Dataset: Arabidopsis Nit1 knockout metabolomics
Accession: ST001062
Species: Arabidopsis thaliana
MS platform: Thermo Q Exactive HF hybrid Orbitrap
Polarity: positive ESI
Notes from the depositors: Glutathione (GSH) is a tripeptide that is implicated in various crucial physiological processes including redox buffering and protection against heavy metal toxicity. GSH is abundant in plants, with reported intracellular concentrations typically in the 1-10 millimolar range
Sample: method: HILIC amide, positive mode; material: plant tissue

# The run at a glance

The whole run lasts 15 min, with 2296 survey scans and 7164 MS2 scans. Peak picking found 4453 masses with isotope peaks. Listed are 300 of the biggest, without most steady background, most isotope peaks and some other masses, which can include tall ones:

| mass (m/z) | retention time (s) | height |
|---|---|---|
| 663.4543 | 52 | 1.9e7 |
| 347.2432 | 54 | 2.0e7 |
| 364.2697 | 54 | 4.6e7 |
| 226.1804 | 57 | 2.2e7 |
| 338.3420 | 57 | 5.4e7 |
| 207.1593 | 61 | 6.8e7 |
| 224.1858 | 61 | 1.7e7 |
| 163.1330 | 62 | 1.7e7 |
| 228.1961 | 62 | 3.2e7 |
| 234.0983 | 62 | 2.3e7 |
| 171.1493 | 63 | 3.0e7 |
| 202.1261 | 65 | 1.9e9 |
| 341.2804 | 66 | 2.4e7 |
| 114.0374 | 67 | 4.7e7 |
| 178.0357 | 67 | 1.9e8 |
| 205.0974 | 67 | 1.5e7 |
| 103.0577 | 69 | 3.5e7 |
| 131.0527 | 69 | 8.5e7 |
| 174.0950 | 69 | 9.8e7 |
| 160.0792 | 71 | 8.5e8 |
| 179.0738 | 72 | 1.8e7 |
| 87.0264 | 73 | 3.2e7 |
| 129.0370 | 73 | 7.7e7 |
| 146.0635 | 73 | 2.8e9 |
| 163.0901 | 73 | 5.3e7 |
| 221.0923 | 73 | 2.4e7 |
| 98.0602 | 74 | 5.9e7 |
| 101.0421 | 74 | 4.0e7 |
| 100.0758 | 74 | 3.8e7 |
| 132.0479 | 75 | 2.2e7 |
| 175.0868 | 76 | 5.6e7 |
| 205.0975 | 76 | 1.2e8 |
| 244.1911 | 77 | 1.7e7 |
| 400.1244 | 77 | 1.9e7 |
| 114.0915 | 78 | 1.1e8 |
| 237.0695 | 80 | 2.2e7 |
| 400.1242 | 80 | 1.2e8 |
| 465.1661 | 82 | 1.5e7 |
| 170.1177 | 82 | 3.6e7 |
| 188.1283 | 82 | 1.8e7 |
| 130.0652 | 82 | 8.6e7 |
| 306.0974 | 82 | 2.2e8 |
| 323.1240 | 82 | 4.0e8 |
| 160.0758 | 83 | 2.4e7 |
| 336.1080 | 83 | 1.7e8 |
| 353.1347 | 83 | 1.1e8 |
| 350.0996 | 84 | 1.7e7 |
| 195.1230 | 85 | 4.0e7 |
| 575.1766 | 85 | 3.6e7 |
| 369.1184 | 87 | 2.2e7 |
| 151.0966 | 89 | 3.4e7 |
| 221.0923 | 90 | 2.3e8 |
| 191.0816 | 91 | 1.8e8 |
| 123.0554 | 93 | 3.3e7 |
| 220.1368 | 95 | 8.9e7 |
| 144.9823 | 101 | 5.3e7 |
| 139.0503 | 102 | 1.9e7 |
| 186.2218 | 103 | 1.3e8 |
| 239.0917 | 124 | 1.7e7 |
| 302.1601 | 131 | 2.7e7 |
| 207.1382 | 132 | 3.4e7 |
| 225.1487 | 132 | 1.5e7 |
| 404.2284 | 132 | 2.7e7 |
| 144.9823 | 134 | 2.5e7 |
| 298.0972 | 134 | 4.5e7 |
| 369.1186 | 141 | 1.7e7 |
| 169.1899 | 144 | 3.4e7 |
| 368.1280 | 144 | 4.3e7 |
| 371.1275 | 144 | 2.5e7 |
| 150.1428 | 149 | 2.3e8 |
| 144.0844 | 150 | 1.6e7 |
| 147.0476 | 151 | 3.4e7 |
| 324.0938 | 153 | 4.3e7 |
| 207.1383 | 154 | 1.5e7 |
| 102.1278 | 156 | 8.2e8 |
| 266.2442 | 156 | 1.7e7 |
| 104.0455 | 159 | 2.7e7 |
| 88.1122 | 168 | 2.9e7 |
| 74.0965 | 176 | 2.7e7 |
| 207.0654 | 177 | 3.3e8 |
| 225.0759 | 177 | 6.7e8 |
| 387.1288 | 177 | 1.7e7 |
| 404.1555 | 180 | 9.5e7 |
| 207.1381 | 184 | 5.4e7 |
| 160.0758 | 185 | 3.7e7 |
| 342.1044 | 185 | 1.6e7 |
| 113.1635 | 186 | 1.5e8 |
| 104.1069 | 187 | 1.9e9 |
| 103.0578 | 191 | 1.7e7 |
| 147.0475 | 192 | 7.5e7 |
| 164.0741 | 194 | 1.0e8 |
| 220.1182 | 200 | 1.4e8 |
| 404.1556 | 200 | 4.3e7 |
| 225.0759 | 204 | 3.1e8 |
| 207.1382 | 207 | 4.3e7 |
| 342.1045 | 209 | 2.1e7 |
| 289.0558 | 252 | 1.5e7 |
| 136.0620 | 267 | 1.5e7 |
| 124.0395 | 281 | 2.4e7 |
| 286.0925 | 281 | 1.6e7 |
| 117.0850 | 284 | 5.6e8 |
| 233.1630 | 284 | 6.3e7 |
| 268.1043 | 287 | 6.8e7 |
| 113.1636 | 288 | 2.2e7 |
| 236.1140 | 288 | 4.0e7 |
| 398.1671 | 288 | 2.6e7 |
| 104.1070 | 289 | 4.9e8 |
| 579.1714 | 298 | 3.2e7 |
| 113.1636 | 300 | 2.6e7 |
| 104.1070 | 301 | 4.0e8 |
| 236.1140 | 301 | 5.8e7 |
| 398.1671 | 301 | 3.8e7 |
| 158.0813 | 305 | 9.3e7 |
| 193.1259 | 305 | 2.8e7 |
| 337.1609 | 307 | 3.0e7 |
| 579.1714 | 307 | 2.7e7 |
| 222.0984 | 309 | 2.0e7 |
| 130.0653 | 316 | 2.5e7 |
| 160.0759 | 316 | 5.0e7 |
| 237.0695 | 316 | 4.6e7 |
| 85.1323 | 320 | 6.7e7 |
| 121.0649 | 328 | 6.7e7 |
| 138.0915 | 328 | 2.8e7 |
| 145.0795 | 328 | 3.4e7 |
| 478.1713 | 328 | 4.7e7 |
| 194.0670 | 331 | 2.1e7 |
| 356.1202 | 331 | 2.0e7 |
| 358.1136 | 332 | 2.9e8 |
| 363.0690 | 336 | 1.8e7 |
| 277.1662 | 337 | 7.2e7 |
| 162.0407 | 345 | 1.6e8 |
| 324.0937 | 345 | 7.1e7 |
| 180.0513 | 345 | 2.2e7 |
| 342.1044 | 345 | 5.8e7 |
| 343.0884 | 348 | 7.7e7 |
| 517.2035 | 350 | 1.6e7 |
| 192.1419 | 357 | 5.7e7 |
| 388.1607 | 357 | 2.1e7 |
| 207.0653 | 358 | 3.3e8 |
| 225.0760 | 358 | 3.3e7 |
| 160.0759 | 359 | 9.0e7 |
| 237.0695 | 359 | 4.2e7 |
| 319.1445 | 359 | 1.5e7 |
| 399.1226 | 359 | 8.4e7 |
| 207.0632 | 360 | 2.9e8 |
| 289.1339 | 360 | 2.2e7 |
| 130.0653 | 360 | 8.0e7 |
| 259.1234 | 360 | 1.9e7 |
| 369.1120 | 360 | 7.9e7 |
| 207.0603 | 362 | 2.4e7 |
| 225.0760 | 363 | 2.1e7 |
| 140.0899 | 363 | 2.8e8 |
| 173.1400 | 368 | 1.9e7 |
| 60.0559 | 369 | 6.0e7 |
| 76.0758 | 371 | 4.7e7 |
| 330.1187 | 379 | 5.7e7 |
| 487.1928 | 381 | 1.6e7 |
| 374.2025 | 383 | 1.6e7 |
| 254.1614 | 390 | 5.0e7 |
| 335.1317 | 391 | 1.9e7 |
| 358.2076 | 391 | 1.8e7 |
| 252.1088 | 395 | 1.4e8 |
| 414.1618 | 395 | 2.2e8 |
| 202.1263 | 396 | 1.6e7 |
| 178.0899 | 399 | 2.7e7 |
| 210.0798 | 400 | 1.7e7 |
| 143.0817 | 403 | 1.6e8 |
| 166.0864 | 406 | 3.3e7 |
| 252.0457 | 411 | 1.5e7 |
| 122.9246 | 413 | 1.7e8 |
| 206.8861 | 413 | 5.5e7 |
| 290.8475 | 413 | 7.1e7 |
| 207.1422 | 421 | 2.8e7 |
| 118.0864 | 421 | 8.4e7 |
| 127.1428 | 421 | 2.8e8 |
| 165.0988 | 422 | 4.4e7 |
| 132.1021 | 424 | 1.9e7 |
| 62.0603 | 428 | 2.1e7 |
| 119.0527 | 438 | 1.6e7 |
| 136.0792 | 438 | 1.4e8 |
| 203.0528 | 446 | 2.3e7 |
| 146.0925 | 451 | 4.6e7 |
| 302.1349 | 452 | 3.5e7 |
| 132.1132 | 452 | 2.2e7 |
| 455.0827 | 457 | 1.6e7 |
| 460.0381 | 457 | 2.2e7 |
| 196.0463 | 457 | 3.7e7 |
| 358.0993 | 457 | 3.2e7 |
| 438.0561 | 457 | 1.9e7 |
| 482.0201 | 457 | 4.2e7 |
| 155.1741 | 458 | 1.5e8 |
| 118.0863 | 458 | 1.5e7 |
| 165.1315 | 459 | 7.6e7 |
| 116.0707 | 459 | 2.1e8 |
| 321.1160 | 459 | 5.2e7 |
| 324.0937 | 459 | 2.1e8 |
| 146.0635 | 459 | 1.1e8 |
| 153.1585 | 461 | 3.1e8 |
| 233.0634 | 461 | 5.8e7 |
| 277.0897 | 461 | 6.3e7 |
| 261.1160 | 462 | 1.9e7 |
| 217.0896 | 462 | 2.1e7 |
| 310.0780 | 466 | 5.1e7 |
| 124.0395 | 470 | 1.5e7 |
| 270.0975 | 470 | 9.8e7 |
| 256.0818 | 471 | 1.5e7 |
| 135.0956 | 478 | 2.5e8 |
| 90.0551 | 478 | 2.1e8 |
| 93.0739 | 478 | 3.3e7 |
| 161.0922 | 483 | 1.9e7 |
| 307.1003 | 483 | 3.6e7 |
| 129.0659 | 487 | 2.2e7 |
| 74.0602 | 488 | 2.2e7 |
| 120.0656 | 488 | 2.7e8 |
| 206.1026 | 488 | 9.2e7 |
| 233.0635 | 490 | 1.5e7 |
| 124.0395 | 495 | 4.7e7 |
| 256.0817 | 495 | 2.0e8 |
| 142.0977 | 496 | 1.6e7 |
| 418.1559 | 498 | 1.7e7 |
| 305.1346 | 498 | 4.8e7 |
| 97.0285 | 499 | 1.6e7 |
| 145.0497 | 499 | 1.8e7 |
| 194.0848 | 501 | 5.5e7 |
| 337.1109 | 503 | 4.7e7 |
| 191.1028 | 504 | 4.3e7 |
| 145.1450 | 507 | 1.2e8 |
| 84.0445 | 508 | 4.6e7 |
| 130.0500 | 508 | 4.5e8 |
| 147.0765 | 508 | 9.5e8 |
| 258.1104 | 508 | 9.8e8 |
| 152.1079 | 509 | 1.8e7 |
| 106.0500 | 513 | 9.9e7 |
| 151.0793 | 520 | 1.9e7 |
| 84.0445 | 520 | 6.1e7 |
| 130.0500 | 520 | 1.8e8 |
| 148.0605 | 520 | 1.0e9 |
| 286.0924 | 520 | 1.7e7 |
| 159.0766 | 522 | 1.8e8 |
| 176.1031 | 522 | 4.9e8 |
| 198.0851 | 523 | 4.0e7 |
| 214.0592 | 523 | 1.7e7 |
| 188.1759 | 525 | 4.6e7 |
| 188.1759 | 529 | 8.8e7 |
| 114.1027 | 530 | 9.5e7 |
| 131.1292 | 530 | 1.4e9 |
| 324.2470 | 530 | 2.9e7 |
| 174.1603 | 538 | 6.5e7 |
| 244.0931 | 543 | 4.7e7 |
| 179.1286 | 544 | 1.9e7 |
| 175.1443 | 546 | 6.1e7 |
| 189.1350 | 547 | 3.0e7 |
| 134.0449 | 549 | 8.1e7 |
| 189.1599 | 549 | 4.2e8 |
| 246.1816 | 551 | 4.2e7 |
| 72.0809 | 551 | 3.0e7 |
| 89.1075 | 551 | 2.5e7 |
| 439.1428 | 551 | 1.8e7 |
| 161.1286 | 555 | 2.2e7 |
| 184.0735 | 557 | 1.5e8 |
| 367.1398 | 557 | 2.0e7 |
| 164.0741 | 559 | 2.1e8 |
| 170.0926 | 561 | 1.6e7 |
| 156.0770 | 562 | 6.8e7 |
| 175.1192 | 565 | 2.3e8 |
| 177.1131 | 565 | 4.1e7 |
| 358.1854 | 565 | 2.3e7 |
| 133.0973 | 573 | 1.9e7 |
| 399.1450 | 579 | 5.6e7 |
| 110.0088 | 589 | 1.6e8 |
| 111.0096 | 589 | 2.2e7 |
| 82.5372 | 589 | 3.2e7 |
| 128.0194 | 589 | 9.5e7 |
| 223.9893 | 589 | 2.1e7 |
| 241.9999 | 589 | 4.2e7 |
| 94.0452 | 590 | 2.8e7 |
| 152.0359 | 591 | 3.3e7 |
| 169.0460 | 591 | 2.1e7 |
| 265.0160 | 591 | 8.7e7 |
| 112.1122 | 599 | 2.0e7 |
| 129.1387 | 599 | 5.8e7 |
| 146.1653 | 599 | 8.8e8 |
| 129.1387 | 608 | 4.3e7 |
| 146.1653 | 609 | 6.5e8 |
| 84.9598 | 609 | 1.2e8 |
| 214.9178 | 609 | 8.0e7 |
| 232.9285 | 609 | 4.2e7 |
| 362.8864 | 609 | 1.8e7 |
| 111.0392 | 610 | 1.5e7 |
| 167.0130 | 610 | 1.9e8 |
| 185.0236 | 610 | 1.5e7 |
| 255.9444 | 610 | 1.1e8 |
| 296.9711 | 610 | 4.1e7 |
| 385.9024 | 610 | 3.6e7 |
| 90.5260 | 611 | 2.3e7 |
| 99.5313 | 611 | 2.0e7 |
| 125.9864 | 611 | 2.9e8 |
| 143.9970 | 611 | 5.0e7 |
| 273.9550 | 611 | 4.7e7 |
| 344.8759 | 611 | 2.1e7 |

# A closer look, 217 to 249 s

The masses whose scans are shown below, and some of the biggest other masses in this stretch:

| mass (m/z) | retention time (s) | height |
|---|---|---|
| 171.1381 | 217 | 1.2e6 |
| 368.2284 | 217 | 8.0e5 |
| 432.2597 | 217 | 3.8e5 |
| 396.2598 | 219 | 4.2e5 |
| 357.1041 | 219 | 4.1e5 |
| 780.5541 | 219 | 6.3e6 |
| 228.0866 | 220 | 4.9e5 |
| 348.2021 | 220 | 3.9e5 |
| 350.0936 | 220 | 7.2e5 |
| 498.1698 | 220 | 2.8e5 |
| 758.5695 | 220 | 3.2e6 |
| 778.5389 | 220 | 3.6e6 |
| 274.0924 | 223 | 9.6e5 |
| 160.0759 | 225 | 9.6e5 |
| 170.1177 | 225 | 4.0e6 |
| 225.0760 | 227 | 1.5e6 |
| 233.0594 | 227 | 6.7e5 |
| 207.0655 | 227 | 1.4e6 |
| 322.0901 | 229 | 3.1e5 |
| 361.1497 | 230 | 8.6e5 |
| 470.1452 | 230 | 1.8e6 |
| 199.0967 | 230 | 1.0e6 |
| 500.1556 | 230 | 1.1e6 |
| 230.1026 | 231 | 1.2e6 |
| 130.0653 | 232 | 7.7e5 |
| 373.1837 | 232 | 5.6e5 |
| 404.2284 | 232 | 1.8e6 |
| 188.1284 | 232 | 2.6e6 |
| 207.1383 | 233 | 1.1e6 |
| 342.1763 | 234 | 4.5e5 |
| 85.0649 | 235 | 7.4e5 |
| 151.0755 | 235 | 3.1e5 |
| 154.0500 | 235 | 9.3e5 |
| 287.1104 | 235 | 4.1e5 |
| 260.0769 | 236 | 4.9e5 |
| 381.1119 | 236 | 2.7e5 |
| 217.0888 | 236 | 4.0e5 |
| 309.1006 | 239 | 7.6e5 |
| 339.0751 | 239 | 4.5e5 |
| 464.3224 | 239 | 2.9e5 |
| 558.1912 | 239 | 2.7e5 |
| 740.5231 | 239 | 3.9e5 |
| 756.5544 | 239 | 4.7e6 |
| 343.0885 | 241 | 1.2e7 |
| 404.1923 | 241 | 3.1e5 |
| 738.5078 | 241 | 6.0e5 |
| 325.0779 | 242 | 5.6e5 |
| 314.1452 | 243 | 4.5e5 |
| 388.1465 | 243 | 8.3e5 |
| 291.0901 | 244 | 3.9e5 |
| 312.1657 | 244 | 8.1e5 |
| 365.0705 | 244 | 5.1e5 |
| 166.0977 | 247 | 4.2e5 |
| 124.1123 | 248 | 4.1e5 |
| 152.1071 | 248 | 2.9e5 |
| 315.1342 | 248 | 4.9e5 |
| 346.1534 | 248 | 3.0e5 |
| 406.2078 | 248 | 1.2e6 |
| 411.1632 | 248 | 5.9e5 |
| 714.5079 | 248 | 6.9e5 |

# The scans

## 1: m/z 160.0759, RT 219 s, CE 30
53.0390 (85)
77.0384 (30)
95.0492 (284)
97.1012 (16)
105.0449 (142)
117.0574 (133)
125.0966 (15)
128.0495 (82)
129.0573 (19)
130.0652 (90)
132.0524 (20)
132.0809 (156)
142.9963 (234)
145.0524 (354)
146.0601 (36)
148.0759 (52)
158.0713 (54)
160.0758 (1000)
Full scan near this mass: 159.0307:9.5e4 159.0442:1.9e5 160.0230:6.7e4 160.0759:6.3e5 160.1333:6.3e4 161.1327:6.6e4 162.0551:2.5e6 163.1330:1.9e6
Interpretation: Ion formula C10H10NO+; adduct and structure open.
Annotated peaks: 53.0390 C4H5+ loss of C6H5NO | 77.0384 C6H5+ loss of C4H5NO | 95.0492 C6H7O+ loss of C4H3N | 117.0574 C8H7N+• | 128.0495 C9H6N+ loss of CH4O | 130.0652 C9H8N+ loss of CH2O | 132.0809 C9H10N+ loss of CO | 145.0524 C9H7NO+• | 146.0601 C9H8NO+ loss of CH2

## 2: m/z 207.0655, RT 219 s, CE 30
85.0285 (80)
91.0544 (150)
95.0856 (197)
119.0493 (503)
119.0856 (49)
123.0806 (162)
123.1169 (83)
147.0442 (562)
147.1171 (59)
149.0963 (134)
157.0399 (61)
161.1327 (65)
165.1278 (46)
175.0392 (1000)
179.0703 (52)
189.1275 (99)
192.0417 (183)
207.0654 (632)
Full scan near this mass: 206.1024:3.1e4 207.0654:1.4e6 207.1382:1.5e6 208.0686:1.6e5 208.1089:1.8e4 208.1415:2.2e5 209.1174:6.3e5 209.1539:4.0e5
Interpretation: Ion formula C11H11O4+; adduct and structure open. Class: Cinnamic acids and derivatives.
Annotated peaks: 85.0285 C4H5O2+ loss of C7H6O2 | 91.0544 C7H7+ loss of C4H4O4 | 119.0493 C8H7O+ loss of C3H4O3 | 119.0856 C9H11+ loss of C2O4 | 123.0806 C8H11O+ loss of C3O3 | 147.0442 C9H7O2+ loss of C2H4O2 | 175.0392 C10H7O3+ loss of CH4O | 179.0703 C10H11O3+ loss of CO | 192.0417 C10H8O4+• | 207.0654 C11H11O4+ (precursor)

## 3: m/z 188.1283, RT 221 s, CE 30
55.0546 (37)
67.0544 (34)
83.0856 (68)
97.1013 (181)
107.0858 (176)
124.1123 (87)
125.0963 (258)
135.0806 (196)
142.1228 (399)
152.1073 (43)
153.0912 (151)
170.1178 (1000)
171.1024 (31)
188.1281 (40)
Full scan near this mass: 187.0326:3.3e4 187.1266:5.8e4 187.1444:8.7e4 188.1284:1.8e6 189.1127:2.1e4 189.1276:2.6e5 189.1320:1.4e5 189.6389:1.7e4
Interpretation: Ion C9H18NO3+, likely [M+H]+ of C9H17NO3; structure open.
Annotated peaks: 83.0856 C6H11+ loss of C3H7NO3 | 97.1013 C7H13+ loss of C2H5NO3 | 107.0858 C8H11+ | 124.1123 C8H14N+ loss of CH2O2 + H2O | 125.0963 C8H13O+ loss of CH5NO2 | 135.0806 C9H11O+ loss of 2 H2O + NH3 | 142.1228 C8H16NO+ loss of CH2O2 | 152.1073 C9H14NO+ loss of 2 H2O | 153.0912 C9H13O2+ loss of H2O + NH3 | 170.1178 C9H16NO2+ loss of H2O | 188.1281 C9H18NO3+ (precursor)
Possible structures for C9H17NO3 [M+H]+ (probability): 35% 9-amino-9-oxononanoic acid, NC(=O)CCCCCCCC(=O)O | 7% 8-amino-7-oxononanoic acid, CC(N)C(=O)CCCCCC(=O)O | 5% 8-amino-2-methyl-8-oxooctanoic acid, CC(CCCCCC(N)=O)C(=O)O | 53% not listed

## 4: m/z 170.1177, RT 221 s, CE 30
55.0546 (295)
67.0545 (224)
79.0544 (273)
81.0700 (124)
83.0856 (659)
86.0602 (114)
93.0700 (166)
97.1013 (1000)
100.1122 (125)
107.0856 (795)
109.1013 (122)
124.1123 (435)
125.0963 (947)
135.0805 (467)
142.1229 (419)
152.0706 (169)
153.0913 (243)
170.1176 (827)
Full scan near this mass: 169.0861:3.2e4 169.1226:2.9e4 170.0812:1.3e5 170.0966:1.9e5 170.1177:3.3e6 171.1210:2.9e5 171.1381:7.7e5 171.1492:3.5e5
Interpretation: Ion formula C9H16NO2+; adduct and structure open.
Annotated peaks: 55.0546 C4H7+ loss of C5H9NO2 | 67.0545 C5H7+ loss of C4H9NO2 | 79.0544 C6H7+ loss of C3H9NO2 | 81.0700 C6H9+ loss of C3H7NO2 | 83.0856 C6H11+ loss of C3H5NO2 | 86.0602 C4H8NO+ loss of C5H8O | 93.0700 C7H9+ loss of C2H7NO2 | 97.1013 C7H13+ loss of C2H3NO2 | 100.1122 C6H14N+ loss of C3H2O2 | 107.0856 C8H11+ loss of CH5NO2 | 109.1013 C8H13+ loss of CH3NO2 | 124.1123 C8H14N+ loss of CH2O2 | 125.0963 C8H13O+ loss of CH3NO | 135.0805 C9H11O+ loss of H2O + NH3 | 142.1229 C8H16NO+ loss of CO | 153.0913 C9H13O2+ loss of NH3 | 170.1176 C9H16NO2+ (precursor)

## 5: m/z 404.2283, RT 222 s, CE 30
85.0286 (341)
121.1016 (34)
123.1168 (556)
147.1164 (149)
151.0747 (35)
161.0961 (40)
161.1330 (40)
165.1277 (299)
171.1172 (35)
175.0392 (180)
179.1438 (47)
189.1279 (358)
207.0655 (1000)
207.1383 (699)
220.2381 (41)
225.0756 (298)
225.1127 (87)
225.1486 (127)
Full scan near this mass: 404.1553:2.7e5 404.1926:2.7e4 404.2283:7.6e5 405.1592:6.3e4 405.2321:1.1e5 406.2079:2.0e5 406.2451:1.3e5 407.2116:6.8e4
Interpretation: Ion C19H34NO8+, likely [M+NH4]+ of C19H30O8; structure open.
Annotated peaks: 85.0286 C4H5O2+ | 123.1168 C9H15+ | 147.1164 C11H15+ | 161.1330 C12H17+ | 165.1277 C11H17O+ | 175.0392 C10H7O3+ | 179.1438 C12H19O+ | 189.1279 C13H17O+ | 207.0655 C11H11O4+ | 207.1383 C13H19O2+ loss of C6H15NO6 | 225.1127 C12H17O4+ loss of C7H17NO4 | 225.1486 C13H21O3+ loss of C6H13NO5

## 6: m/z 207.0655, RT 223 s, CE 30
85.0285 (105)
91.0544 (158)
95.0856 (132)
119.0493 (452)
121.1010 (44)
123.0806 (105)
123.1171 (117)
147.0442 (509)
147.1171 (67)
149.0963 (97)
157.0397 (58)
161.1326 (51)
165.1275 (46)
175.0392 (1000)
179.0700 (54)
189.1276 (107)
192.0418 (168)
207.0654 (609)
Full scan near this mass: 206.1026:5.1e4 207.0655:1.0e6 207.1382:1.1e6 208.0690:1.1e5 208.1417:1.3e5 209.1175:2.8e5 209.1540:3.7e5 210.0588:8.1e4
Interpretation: Ion formula C11H11O4+; adduct and structure open.
Annotated peaks: 85.0285 C4H5O2+ loss of C7H6O2 | 91.0544 C7H7+ loss of C4H4O4 | 119.0493 C8H7O+ loss of C3H4O3 | 123.0806 C8H11O+ loss of C3O3 | 147.0442 C9H7O2+ loss of C2H4O2 | 175.0392 C10H7O3+ loss of CH4O | 179.0700 C10H11O3+ loss of CO | 192.0418 C10H8O4+• | 207.0654 C11H11O4+ (precursor)

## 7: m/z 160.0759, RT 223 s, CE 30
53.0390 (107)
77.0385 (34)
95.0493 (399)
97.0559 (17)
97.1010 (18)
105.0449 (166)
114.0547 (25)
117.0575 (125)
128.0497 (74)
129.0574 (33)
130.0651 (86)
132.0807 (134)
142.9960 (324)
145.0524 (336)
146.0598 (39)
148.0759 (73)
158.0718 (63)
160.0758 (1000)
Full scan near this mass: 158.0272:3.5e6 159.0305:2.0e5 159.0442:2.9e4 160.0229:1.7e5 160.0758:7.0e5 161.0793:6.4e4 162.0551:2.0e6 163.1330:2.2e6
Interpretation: Ion formula C10H10NO+; adduct and structure open.
Annotated peaks: 53.0390 C4H5+ loss of C6H5NO | 77.0385 C6H5+ loss of C4H5NO | 95.0493 C6H7O+ loss of C4H3N | 117.0575 C8H7N+• | 128.0497 C9H6N+ loss of CH4O | 130.0651 C9H8N+ loss of CH2O | 132.0807 C9H10N+ loss of CO | 145.0524 C9H7NO+• | 146.0598 C9H8NO+ loss of CH2

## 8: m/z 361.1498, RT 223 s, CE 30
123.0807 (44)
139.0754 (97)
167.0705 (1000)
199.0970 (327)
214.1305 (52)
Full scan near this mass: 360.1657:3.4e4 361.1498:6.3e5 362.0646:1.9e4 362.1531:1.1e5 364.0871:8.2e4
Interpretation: Ion C16H25O9+, likely [M+H]+ of C16H24O9; structure open.
Annotated peaks: 123.0807 C8H11O+ | 139.0754 C8H11O2+ | 167.0705 C9H11O3+ loss of C7H14O6 | 199.0970 C10H15O4+ loss of C6H10O5
Possible structures for C16H24O9 [M+H]+ (probability): 13% COC(=O)C1=COC(OC2OC(CO)C(O)C(O)C2O)C2CCCC12 (in silico) | 87% not listed

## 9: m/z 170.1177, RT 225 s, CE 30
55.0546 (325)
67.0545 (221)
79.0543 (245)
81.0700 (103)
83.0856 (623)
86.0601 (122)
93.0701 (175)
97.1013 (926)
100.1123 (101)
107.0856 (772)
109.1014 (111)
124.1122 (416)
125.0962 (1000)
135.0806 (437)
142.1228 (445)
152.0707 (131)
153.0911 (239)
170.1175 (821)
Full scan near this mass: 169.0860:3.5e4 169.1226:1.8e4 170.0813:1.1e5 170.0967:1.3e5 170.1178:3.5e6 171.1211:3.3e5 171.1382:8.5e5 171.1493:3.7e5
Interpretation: Ion formula C9H16NO2+; adduct and structure open.
Annotated peaks: 55.0546 C4H7+ loss of C5H9NO2 | 67.0545 C5H7+ loss of C4H9NO2 | 79.0543 C6H7+ loss of C3H9NO2 | 81.0700 C6H9+ loss of C3H7NO2 | 83.0856 C6H11+ loss of C3H5NO2 | 86.0601 C4H8NO+ loss of C5H8O | 93.0701 C7H9+ loss of C2H7NO2 | 97.1013 C7H13+ loss of C2H3NO2 | 100.1123 C6H14N+ loss of C3H2O2 | 107.0856 C8H11+ loss of CH5NO2 | 109.1014 C8H13+ loss of CH3NO2 | 124.1122 C8H14N+ loss of CH2O2 | 125.0962 C8H13O+ loss of CH3NO | 135.0806 C9H11O+ loss of H2O + NH3 | 142.1228 C8H16NO+ loss of CO | 153.0911 C9H13O2+ loss of NH3 | 170.1175 C9H16NO2+ (precursor)

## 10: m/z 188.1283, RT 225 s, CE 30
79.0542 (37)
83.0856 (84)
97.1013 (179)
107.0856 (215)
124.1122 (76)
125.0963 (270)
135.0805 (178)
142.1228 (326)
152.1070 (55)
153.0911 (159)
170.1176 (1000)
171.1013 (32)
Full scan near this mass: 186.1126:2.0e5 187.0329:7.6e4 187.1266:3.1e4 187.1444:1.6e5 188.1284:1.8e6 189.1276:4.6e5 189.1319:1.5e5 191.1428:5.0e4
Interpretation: Ion C9H18NO3+, likely [M+H]+ of C9H17NO3; structure open.
Annotated peaks: 83.0856 C6H11+ loss of C3H7NO3 | 97.1013 C7H13+ loss of C2H5NO3 | 107.0856 C8H11+ | 124.1122 C8H14N+ loss of CH2O2 + H2O | 125.0963 C8H13O+ loss of CH5NO2 | 135.0805 C9H11O+ loss of 2 H2O + NH3 | 142.1228 C8H16NO+ loss of CH2O2 | 152.1070 C9H14NO+ loss of 2 H2O | 153.0911 C9H13O2+ loss of H2O + NH3 | 170.1176 C9H16NO2+ loss of H2O
Possible structures for C9H17NO3 [M+H]+ (probability): 35% 9-amino-9-oxononanoic acid, NC(=O)CCCCCCCC(=O)O | 7% 8-amino-7-oxononanoic acid, CC(N)C(=O)CCCCCC(=O)O | 5% 8-amino-2-methyl-8-oxooctanoic acid, CC(CCCCCC(N)=O)C(=O)O | 53% not listed

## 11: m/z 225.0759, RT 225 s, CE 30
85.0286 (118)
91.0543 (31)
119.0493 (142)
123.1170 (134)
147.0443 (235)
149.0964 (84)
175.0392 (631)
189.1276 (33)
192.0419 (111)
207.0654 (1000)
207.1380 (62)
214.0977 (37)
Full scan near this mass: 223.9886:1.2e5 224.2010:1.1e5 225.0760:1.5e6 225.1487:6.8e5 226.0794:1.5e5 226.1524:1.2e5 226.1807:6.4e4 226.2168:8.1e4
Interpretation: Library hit: Sinapic acid; C11H12O5; [M+H]+; COc1cc(C=CC(=O)O)cc(OC)c1O.
Annotated peaks: 91.0543 C7H7+ benzyl/tropylium | 119.0493 C8H7O+ loss of C3H6O4 | 147.0443 C9H7O2+ coumaroyl acylium | 175.0392 C10H7O3+ | 192.0419 C10H8O4+• | 207.0654 C11H11O4+ loss of H2O

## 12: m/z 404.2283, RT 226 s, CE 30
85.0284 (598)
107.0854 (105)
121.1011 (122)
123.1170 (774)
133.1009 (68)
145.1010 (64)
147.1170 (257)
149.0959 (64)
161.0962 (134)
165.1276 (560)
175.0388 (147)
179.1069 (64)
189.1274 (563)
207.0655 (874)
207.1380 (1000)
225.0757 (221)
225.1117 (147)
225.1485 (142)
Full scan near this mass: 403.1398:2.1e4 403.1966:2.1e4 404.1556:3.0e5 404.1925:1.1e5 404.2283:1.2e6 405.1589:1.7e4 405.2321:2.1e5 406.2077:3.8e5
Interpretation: Ion C19H34NO8+, likely [M+NH4]+ of C19H30O8; structure open.
Annotated peaks: 85.0284 C4H5O2+ | 107.0854 C8H11+ | 121.1011 C9H13+ | 123.1170 C9H15+ | 133.1009 C10H13+ | 145.1010 C11H13+ | 147.1170 C11H15+ | 149.0959 C10H13O+ | 161.0962 C11H13O+ | 165.1276 C11H17O+ | 175.0388 C10H7O3+ | 179.1069 C11H15O2+ | 189.1274 C13H17O+ | 207.0655 C11H11O4+ | 207.1380 C13H19O2+ loss of C6H15NO6 | 225.1117 C12H17O4+ loss of C7H17NO4 | 225.1485 C13H21O3+ loss of C6H13NO5

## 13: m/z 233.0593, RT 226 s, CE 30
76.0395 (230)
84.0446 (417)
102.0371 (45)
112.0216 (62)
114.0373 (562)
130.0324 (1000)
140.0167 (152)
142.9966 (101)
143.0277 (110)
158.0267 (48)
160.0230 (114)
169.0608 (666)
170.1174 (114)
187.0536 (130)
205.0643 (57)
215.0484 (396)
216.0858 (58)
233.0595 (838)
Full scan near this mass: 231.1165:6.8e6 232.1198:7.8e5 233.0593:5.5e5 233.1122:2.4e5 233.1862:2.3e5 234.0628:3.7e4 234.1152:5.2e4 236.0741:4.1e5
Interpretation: Ion formula C8H13N2O4S+; adduct and structure open.
Annotated peaks: 76.0395 C2H6NO2+ loss of C6H7NO2S | 84.0446 C4H6NO+ loss of C4H7NO3S | 102.0371 C4H8NS+ loss of C4H5NO4 | 112.0216 C5H6NS+ loss of C3H7NO4 | 114.0373 C5H8NS+ loss of C3H5NO4 | 130.0324 C5H8NOS+ loss of C3H5NO3 | 140.0167 C6H6NOS+ loss of C2H7NO3 | 143.0277 C5H7N2OS+ loss of C3H6O3 | 158.0267 C6H8NO2S+ loss of C2H5NO2 | 169.0608 C7H9N2O3+ loss of CH4OS | 187.0536 C7H11N2O2S+ loss of CH2O2 | 205.0643 C7H13N2O3S+ loss of CO | 215.0484 C8H11N2O3S+ loss of H2O | 233.0595 C8H13N2O4S+ (precursor)

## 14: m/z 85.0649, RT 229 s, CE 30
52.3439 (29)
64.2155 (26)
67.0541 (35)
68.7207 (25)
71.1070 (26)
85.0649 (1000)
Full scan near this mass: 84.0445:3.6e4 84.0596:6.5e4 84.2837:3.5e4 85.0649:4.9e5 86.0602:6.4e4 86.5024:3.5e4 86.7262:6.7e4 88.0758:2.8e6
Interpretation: Ion formula C5H9O+; adduct and structure open. A better scan would help confirm this.

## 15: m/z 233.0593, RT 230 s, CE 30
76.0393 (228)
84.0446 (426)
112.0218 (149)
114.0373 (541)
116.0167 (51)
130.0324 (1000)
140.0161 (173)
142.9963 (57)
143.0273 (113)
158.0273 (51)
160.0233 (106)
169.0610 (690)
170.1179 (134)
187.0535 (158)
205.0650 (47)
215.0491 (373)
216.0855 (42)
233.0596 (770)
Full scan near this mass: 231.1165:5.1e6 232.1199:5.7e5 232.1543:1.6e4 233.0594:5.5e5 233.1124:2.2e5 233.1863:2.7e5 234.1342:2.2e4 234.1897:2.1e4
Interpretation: Ion formula C8H13N2O4S+; adduct and structure open.
Annotated peaks: 76.0393 C2H6NO2+ loss of C6H7NO2S | 84.0446 C4H6NO+ loss of C4H7NO3S | 112.0218 C5H6NS+ loss of C3H7NO4 | 114.0373 C5H8NS+ loss of C3H5NO4 | 116.0167 C4H6NOS+ loss of C4H7NO3 | 130.0324 C5H8NOS+ loss of C3H5NO3 | 140.0161 C6H6NOS+ loss of C2H7NO3 | 143.0273 C5H7N2OS+ loss of C3H6O3 | 158.0273 C6H8NO2S+ loss of C2H5NO2 | 169.0610 C7H9N2O3+ loss of CH4OS | 187.0535 C7H11N2O2S+ loss of CH2O2 | 205.0650 C7H13N2O3S+ loss of CO | 215.0491 C8H11N2O3S+ loss of H2O | 233.0596 C8H13N2O4S+ (precursor)

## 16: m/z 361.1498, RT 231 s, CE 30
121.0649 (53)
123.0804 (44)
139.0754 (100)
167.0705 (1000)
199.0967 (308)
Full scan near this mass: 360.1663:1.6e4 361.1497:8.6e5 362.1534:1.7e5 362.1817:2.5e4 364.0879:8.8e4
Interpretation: Ion C16H25O9+, likely [M+H]+ of C16H24O9; structure open.
Annotated peaks: 121.0649 C8H9O+ | 123.0804 C8H11O+ | 139.0754 C8H11O2+ | 167.0705 C9H11O3+ loss of C7H14O6 | 199.0967 C10H15O4+ loss of C6H10O5
Possible structures for C16H24O9 [M+H]+ (probability): 13% COC(=O)C1=COC(OC2OC(CO)C(O)C(O)C2O)C2CCCC12 (in silico) | 87% not listed

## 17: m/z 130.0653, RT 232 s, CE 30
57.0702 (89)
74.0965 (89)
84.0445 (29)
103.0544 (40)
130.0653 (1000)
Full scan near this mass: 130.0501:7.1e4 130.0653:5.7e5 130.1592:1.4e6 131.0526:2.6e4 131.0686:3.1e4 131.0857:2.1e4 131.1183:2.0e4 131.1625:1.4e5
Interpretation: Tentative composition C9H8N+. The spectrum may be mixed.

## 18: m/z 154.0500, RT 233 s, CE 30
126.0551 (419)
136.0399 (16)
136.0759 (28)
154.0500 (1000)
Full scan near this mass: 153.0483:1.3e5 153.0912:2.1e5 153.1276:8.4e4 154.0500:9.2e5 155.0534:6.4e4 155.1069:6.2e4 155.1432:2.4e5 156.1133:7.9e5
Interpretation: Ion C7H8NO3+, likely [M+H]+ of C7H7NO3; structure open.
Annotated peaks: 126.0551 C6H8NO2+ loss of CO | 154.0500 C7H8NO3+ (precursor)

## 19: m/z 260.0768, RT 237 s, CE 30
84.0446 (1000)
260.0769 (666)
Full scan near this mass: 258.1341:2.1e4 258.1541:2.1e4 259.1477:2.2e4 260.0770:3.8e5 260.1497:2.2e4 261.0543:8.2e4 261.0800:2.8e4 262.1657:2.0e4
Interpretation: Ion formula C10H14NO7+; adduct and structure open.
Annotated peaks: 84.0446 C4H6NO+ loss of C6H8O6 | 260.0769 C10H14NO7+ (precursor)

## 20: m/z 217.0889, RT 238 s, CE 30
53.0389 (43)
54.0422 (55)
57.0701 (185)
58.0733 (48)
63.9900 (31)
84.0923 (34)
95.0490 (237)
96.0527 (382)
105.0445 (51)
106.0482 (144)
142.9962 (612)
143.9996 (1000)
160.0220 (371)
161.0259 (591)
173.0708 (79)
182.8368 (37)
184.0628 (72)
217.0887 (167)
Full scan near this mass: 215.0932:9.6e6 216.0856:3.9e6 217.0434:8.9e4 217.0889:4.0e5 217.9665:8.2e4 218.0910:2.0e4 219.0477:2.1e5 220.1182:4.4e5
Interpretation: Likely magnesium adduct ion: MgC4H16N3O4Na+.

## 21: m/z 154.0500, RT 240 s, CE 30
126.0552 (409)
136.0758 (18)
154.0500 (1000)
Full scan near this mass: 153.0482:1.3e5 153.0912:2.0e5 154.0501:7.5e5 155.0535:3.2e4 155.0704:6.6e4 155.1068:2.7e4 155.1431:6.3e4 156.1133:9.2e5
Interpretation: Ion C7H8NO3+, likely [M+H]+ of C7H7NO3; structure open.
Annotated peaks: 126.0552 C6H8NO2+ loss of CO | 154.0500 C7H8NO3+ (precursor)

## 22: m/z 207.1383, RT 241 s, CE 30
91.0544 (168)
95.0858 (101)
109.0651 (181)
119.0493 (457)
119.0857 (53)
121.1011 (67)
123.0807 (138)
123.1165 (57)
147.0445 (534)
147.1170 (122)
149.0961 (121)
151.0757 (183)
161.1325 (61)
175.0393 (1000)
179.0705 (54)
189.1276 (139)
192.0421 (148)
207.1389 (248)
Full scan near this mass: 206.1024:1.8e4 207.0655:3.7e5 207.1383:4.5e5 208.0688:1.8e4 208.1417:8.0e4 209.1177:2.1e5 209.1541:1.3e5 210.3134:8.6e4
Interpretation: Ion formula C13H19O2+; adduct and structure open.

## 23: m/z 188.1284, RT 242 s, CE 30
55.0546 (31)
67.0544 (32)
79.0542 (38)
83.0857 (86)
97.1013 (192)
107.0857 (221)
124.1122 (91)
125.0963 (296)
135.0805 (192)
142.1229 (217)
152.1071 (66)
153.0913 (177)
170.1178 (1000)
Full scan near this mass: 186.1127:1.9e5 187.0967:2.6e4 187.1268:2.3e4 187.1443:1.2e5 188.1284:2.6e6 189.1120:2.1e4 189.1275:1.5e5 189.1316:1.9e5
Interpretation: Ion C9H18NO3+, likely [M+H]+ of C9H17NO3; structure open.
Annotated peaks: 83.0857 C6H11+ loss of C3H7NO3 | 97.1013 C7H13+ loss of C2H5NO3 | 107.0857 C8H11+ | 124.1122 C8H14N+ loss of CH2O2 + H2O | 125.0963 C8H13O+ loss of CH5NO2 | 135.0805 C9H11O+ loss of 2 H2O + NH3 | 142.1229 C8H16NO+ loss of CH2O2 | 152.1071 C9H14NO+ loss of 2 H2O | 153.0913 C9H13O2+ loss of H2O + NH3 | 170.1178 C9H16NO2+ loss of H2O
Possible structures for C9H17NO3 [M+H]+ (probability): 35% 9-amino-9-oxononanoic acid, NC(=O)CCCCCCCC(=O)O | 7% 8-amino-7-oxononanoic acid, CC(N)C(=O)CCCCCC(=O)O | 5% 8-amino-2-methyl-8-oxooctanoic acid, CC(CCCCCC(N)=O)C(=O)O | 53% not listed

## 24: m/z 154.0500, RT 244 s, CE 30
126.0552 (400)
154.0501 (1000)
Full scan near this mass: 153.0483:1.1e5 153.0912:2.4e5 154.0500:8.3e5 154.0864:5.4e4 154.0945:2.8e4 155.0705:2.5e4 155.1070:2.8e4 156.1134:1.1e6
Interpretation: Ion C7H8NO3+, likely [M+H]+ of C7H7NO3; structure open.
Annotated peaks: 126.0552 C6H8NO2+ loss of CO | 154.0501 C7H8NO3+ (precursor)

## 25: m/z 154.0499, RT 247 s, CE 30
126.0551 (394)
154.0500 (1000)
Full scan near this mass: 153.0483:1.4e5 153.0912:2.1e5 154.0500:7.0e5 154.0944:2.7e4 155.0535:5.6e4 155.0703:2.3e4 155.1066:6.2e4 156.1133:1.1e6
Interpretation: Ion formula C7H8NO3+; adduct and structure open. Class: Pyridines and derivatives.
Annotated peaks: 126.0551 C6H8NO2+ loss of CO | 154.0500 C7H8NO3+ (precursor)

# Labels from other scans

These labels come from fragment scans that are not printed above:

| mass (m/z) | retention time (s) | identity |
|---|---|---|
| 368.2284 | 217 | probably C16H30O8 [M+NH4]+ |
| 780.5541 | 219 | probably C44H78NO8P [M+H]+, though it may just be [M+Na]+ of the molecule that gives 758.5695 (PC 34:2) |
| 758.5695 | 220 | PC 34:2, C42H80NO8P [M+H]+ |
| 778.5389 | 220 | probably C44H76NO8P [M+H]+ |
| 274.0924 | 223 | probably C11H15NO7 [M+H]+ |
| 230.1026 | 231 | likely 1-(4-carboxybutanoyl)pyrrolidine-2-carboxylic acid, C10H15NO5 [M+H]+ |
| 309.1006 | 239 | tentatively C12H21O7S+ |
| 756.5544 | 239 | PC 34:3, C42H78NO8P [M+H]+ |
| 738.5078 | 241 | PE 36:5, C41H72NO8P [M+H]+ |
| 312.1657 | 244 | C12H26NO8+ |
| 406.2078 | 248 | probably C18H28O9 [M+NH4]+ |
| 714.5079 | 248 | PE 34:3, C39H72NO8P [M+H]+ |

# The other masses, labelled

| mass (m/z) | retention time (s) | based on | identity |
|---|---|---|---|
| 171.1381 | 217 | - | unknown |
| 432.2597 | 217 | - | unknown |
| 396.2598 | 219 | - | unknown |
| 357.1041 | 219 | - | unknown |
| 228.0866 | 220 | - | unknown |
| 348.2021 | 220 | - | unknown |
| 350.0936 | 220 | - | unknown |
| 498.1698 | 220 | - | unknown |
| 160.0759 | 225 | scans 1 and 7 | C10H10NO+ |
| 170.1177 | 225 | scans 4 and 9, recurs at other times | C9H16NO2+ (perhaps background, or a peak's tail) |
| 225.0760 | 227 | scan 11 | putatively Sinapic acid, C11H12O5 [M+H]+ |
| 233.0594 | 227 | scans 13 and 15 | C8H13N2O4S+ |
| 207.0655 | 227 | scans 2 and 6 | C11H11O4+ |
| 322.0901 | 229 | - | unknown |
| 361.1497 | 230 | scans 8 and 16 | probably C16H24O9 [M+H]+ |
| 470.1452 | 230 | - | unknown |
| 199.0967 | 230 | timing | probably an in-source fragment of the molecule that gives 361.1497 (C16H24O9) |
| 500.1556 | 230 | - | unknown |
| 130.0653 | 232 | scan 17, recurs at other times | tentatively C9H8N+ (the spectrum may be mixed) (perhaps background, or a peak's tail) |
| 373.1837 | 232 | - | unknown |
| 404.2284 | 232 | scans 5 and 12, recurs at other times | probably C19H30O8 [M+NH4]+ (perhaps background, or a peak's tail) |
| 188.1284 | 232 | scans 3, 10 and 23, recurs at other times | probably C9H17NO3 [M+H]+ (perhaps background, or a peak's tail) |
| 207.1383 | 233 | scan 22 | probably C13H19O2+ |
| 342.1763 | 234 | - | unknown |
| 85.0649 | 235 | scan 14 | probably C5H9O+ |
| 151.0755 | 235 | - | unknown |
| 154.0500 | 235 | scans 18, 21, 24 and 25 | probably C7H7NO3 [M+H]+ |
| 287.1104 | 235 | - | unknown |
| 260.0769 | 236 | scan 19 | C10H14NO7+ |
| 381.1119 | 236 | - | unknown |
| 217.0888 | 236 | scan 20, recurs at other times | probably a magnesium adduct ion (perhaps background, or a peak's tail) |
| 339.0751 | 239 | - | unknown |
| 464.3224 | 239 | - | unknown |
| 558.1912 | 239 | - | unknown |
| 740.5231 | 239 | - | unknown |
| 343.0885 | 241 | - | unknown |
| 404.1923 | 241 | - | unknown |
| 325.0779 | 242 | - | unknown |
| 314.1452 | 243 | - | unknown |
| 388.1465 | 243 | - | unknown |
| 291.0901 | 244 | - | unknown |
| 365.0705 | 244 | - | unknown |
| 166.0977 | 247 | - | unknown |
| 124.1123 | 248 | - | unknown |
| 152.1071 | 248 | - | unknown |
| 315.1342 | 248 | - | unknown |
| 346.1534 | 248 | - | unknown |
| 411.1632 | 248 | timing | probably [M+Na]+ of the molecule that gives 406.2078 (C18H28O9) |

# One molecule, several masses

- At 230 s, 2 masses probably come from one molecule, C16H24O9: 361.1497 [M+H]+ and 199.0967 fragment.
- At 248 s, 2 masses probably come from one molecule, C18H28O9: 406.2078 [M+NH4]+ and 411.1632 [M+Na]+.